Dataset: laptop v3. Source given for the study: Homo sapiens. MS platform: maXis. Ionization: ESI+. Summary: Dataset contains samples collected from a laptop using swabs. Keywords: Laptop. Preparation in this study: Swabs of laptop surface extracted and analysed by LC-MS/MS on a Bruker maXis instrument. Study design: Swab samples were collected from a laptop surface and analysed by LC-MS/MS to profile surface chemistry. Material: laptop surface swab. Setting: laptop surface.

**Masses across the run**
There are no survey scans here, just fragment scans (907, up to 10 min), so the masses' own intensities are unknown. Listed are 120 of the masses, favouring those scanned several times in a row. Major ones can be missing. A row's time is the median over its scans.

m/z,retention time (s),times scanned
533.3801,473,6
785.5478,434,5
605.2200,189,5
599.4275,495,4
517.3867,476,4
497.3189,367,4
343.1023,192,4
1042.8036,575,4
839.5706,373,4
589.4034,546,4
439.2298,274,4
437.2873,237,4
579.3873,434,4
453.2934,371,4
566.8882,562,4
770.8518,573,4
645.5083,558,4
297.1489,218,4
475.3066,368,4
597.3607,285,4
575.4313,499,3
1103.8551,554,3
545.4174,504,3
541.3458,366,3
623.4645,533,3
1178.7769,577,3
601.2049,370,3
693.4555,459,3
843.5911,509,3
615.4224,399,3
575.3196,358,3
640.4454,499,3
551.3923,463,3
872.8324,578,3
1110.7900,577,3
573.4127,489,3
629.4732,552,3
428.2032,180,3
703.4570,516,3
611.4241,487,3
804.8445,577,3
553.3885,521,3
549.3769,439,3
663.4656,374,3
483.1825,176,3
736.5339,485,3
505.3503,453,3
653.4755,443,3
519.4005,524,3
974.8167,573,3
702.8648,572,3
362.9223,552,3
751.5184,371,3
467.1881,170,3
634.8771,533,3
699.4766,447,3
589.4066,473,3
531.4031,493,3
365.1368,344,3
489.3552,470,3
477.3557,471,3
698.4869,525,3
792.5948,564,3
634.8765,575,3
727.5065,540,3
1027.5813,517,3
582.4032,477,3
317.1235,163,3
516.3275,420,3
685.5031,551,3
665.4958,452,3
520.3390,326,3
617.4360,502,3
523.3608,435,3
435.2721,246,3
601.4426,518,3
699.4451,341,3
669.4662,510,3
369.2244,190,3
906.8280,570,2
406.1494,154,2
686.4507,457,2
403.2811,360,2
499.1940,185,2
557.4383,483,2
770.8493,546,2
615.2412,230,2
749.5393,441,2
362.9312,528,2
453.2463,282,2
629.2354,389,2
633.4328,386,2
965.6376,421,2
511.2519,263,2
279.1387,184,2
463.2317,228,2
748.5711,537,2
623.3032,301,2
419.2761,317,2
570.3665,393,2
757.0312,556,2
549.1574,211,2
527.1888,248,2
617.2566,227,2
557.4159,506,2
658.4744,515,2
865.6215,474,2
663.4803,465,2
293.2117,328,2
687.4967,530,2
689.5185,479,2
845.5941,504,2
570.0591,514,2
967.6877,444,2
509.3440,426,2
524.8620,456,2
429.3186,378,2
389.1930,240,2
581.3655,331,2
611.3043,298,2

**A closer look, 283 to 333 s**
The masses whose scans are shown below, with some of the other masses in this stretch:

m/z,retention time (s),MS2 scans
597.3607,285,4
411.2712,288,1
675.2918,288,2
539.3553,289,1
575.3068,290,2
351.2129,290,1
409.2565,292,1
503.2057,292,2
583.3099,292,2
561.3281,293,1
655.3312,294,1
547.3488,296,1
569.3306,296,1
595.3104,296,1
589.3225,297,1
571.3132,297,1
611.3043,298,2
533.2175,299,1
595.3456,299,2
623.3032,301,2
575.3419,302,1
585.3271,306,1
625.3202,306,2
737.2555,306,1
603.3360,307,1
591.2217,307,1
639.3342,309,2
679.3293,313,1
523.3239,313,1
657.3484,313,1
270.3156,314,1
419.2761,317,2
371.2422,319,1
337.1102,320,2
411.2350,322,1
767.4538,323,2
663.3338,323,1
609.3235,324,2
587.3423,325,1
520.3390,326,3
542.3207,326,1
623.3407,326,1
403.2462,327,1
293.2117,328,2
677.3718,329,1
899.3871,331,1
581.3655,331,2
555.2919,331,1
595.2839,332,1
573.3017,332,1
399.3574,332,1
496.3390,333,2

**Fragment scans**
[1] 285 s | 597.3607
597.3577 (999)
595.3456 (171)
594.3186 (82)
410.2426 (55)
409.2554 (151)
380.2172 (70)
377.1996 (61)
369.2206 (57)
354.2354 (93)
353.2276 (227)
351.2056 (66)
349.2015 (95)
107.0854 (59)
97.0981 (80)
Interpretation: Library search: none. Formula: undetermined. Small ions: 107.0854 C8H11+.

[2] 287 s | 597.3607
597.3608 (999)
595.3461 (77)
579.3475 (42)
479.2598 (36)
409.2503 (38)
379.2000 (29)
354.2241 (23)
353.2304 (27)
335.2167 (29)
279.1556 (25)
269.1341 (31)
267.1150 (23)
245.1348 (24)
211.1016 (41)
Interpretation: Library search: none. Formula: undetermined. Mass differences fit H2O to 579.3475.

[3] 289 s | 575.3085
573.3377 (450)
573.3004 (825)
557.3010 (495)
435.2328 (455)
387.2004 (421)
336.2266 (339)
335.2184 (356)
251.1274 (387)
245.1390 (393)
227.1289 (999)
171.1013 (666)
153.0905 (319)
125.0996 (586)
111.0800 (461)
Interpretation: Best ion formula, uncertain: C28H47O12+. A better scan would help confirm this.

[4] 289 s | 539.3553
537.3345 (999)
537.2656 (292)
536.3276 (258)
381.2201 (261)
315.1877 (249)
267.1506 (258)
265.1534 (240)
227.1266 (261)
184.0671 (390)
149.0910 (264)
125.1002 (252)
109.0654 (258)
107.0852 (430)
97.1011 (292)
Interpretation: Best ion formula, uncertain: C30H51O8+. A better scan would help confirm this. Some main peaks are unassigned, so the spectrum may be mixed.

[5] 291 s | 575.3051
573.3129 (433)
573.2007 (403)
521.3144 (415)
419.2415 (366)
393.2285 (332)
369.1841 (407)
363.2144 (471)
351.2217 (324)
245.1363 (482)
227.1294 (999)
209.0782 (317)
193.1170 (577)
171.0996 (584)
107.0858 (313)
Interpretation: Best ion formula, uncertain: C28H47O12+. A better scan would help confirm this.

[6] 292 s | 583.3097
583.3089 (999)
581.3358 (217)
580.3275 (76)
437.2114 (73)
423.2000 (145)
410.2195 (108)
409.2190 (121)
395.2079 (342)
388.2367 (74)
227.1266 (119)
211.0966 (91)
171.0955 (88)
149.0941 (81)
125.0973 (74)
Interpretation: Best ion formula, uncertain: C28H48NaO11+. This ion alone may not settle the call.

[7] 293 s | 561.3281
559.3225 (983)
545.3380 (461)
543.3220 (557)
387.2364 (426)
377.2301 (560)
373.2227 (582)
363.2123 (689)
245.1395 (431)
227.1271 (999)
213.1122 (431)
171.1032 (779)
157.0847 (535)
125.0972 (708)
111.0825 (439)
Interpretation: Best ion formula, uncertain: C28H49O11+. A better scan would help confirm this.

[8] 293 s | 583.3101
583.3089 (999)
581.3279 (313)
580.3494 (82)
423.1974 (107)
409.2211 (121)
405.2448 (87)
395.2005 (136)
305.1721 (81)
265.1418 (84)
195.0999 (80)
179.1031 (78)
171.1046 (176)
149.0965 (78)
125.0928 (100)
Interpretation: Best ion formula, uncertain: C28H48NaO11+. This ion alone may not settle the call.

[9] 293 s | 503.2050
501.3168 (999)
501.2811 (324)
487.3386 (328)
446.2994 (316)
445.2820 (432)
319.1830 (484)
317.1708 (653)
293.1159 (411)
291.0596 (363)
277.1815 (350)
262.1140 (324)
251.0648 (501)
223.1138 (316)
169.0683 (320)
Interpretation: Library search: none. Formula: undetermined.

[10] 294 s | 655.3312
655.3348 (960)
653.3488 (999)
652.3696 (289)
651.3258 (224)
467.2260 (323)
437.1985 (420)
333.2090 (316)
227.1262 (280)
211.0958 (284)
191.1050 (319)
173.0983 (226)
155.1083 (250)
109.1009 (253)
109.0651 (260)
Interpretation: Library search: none. Formula: undetermined. Small ions: 109.1009 C8H13+, 109.0651 C7H9O+.

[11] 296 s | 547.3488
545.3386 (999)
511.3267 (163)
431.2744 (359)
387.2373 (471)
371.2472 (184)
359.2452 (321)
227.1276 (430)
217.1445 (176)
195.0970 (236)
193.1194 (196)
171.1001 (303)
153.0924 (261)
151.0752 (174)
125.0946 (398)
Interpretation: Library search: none. Formula: undetermined. Mass differences fit 2 H2O to 511.3267.

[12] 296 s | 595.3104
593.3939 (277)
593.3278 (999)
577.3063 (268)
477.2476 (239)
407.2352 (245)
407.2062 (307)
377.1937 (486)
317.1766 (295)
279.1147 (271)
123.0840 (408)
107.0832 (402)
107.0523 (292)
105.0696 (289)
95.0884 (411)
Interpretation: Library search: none. Formula: undetermined. Small ions: 105.0696 C8H9+.

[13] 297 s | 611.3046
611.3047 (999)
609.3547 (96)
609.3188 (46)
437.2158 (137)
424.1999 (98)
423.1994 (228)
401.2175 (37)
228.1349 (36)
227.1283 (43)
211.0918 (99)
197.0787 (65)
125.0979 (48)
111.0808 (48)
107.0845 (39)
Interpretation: Best ion formula, uncertain: C29H48NaO12+.

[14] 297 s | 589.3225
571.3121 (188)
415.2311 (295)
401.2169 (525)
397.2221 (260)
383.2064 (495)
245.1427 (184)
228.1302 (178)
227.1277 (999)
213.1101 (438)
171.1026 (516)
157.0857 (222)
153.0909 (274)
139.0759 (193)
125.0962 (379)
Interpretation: Best ion formula, uncertain: C29H49O12+.

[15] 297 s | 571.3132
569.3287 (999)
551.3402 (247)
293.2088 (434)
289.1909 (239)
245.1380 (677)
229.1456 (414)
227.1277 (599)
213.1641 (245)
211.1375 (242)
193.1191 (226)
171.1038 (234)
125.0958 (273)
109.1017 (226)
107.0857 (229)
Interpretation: Best ion formula, uncertain: C29H47O11+. This ion alone may not settle the call.

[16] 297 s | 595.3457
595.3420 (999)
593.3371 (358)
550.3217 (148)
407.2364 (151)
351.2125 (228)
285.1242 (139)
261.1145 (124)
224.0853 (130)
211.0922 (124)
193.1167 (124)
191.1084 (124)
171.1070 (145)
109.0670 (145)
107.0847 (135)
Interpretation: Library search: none. Formula: undetermined. Mass differences fit CH3NO to 550.3217. Small ions: 107.0847 C8H11+.

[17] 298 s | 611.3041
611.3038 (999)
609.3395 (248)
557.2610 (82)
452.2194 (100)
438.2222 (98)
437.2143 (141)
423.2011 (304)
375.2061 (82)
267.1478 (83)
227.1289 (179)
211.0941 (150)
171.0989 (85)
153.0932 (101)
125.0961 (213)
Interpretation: Best ion formula, uncertain: C29H48NaO12+.

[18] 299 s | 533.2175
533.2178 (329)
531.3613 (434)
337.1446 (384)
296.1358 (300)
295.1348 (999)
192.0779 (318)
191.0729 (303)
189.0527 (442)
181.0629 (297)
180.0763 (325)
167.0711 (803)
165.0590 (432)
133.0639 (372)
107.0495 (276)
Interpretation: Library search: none. Formula: undetermined. Small ions: 167.0711 C9H11O3+, 107.0495 C7H7O+.

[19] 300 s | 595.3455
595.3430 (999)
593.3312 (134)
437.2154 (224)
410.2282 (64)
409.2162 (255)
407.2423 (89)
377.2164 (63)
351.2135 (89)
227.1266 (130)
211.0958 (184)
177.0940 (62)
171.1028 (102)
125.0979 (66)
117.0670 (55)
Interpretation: Best ion formula, uncertain: C30H52NaO10+.

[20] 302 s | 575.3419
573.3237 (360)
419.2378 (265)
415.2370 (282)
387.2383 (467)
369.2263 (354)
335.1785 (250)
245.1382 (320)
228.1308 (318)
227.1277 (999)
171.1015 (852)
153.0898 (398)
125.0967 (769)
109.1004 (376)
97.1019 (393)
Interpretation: Best ion formula, uncertain: C29H51O11+. A better scan would help confirm this.

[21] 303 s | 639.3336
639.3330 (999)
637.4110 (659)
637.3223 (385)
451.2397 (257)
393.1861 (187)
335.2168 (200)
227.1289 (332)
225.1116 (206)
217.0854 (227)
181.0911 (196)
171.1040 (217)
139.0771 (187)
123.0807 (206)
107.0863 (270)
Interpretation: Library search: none. Formula: undetermined. Small ions: 123.0807 C8H11O+, 107.0863 C8H11+.

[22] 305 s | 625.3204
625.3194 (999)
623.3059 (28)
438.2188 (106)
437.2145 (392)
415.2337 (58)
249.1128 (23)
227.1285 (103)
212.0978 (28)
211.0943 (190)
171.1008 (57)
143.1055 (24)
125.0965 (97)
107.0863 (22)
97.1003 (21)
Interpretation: Best ion formula, uncertain: C30H50NaO12+.

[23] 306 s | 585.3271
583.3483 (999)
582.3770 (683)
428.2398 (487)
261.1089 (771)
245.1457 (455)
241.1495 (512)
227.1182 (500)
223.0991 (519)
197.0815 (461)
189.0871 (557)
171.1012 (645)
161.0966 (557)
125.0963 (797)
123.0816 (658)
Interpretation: Ion formula C30H49O11+; adduct and structure open. This ion alone may not settle the call.

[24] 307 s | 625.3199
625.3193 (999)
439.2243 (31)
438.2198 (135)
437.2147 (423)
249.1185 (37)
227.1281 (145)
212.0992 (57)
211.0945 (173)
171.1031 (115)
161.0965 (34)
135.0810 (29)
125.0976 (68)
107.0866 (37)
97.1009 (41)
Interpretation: Best ion formula, uncertain: C30H50NaO12+.

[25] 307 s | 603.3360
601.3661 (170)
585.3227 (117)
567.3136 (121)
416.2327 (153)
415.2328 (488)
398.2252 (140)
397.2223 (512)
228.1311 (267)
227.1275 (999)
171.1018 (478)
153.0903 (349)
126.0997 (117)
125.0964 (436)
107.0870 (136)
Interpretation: Best ion formula, uncertain: C30H51O12+.

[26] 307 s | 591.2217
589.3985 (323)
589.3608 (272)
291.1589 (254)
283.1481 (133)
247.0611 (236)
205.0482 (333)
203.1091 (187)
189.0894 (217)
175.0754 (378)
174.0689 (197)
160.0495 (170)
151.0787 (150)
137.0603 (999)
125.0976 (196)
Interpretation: Best ion formula, uncertain: C31H36NaO10+. A better scan would help confirm this. Estimated probability 0.79.

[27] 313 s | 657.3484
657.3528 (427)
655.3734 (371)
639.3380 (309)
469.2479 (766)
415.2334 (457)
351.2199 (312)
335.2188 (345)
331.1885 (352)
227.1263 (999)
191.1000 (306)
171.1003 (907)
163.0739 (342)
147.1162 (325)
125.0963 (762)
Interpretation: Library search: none. Formula: undetermined. Mass differences fit H2O to 639.3380. Small ions: 147.1162 C11H15+, 125.0963 C8H13O+.

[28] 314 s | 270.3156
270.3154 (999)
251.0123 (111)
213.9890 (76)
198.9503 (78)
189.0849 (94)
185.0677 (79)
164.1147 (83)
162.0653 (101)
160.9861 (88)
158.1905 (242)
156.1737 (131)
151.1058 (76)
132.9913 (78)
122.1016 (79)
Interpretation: Ion formula C18H40N+; adduct and structure open.

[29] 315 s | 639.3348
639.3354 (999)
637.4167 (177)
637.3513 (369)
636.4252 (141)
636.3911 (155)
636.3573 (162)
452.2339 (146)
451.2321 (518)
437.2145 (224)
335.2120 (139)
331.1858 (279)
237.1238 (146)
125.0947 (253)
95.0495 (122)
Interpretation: Best ion formula, uncertain: C31H52NaO12+. This ion alone may not settle the call.

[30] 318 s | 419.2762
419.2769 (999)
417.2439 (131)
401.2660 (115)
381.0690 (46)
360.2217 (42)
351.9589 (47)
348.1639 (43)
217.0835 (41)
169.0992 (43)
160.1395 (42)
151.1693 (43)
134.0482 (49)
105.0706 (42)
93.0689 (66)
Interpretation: Best ion formula, uncertain: C23H40NaO5+.

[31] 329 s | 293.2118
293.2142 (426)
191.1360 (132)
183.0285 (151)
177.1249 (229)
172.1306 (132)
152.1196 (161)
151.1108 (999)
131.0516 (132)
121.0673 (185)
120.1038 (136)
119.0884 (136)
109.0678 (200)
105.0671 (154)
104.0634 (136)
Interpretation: Best ion formula, uncertain: C18H29O3+. Some main peaks are unassigned, so the spectrum may be mixed.

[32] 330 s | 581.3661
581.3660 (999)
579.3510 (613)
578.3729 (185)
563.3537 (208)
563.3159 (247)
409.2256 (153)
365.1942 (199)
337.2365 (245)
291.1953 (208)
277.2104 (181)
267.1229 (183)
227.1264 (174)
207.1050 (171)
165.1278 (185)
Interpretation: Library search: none. Formula: undetermined. Mass differences fit H2O to 563.3537. Small ions: 165.1278 C11H17O+.

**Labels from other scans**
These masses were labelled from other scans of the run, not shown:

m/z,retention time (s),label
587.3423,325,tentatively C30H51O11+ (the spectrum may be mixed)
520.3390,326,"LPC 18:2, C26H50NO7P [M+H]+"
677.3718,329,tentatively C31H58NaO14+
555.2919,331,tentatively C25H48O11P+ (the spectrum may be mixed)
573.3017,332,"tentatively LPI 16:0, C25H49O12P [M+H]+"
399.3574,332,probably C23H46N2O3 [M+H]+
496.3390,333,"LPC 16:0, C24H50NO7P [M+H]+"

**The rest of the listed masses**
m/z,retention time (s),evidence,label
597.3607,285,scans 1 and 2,unknown
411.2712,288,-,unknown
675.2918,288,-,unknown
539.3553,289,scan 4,tentatively C30H51O8+ (the spectrum may be mixed)
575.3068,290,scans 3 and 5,tentatively C28H47O12+
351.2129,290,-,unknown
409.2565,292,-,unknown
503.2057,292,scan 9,unknown
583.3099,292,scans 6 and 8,tentatively C28H48NaO11+
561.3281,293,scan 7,tentatively C28H49O11+
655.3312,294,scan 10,unknown
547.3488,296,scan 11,unknown
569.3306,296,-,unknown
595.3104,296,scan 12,unknown
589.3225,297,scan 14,tentatively C29H49O12+
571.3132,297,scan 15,tentatively C29H47O11+
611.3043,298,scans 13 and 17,tentatively C29H48NaO12+
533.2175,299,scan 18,unknown
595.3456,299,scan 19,tentatively C30H52NaO10+
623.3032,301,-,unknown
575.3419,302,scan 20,tentatively C29H51O11+
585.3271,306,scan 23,probably C30H49O11+
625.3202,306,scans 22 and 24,tentatively C30H50NaO12+
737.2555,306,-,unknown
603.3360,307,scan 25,tentatively C30H51O12+
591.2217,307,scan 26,tentatively C31H36NaO10+
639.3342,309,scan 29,tentatively C31H52NaO12+
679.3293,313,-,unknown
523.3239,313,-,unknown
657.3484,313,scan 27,unknown
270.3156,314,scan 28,probably C18H40N+
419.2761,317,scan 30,tentatively C23H40NaO5+
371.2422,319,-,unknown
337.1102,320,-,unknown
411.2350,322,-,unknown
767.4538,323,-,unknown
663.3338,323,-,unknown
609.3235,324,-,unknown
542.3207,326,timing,probably [M+Na]+ of the molecule that gives 520.3390 (LPC 18:2)
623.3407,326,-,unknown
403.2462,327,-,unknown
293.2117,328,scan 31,tentatively C18H29O3+ (the spectrum may be mixed)
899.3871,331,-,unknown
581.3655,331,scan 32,unknown
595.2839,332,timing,probably [M+Na]+ of the molecule that gives 573.3017 (tentatively LPI 16:0)

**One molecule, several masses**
- At 326 s, 2 masses probably come from one molecule, LPC 18:2 (C26H50NO7P): 520.3390 [M+H]+ and 542.3207 [M+Na]+.
- At 332 s, 2 masses probably come from one molecule, tentatively LPI 16:0 (C25H49O12P): 573.3017 [M+H]+ and 595.2839 [M+Na]+.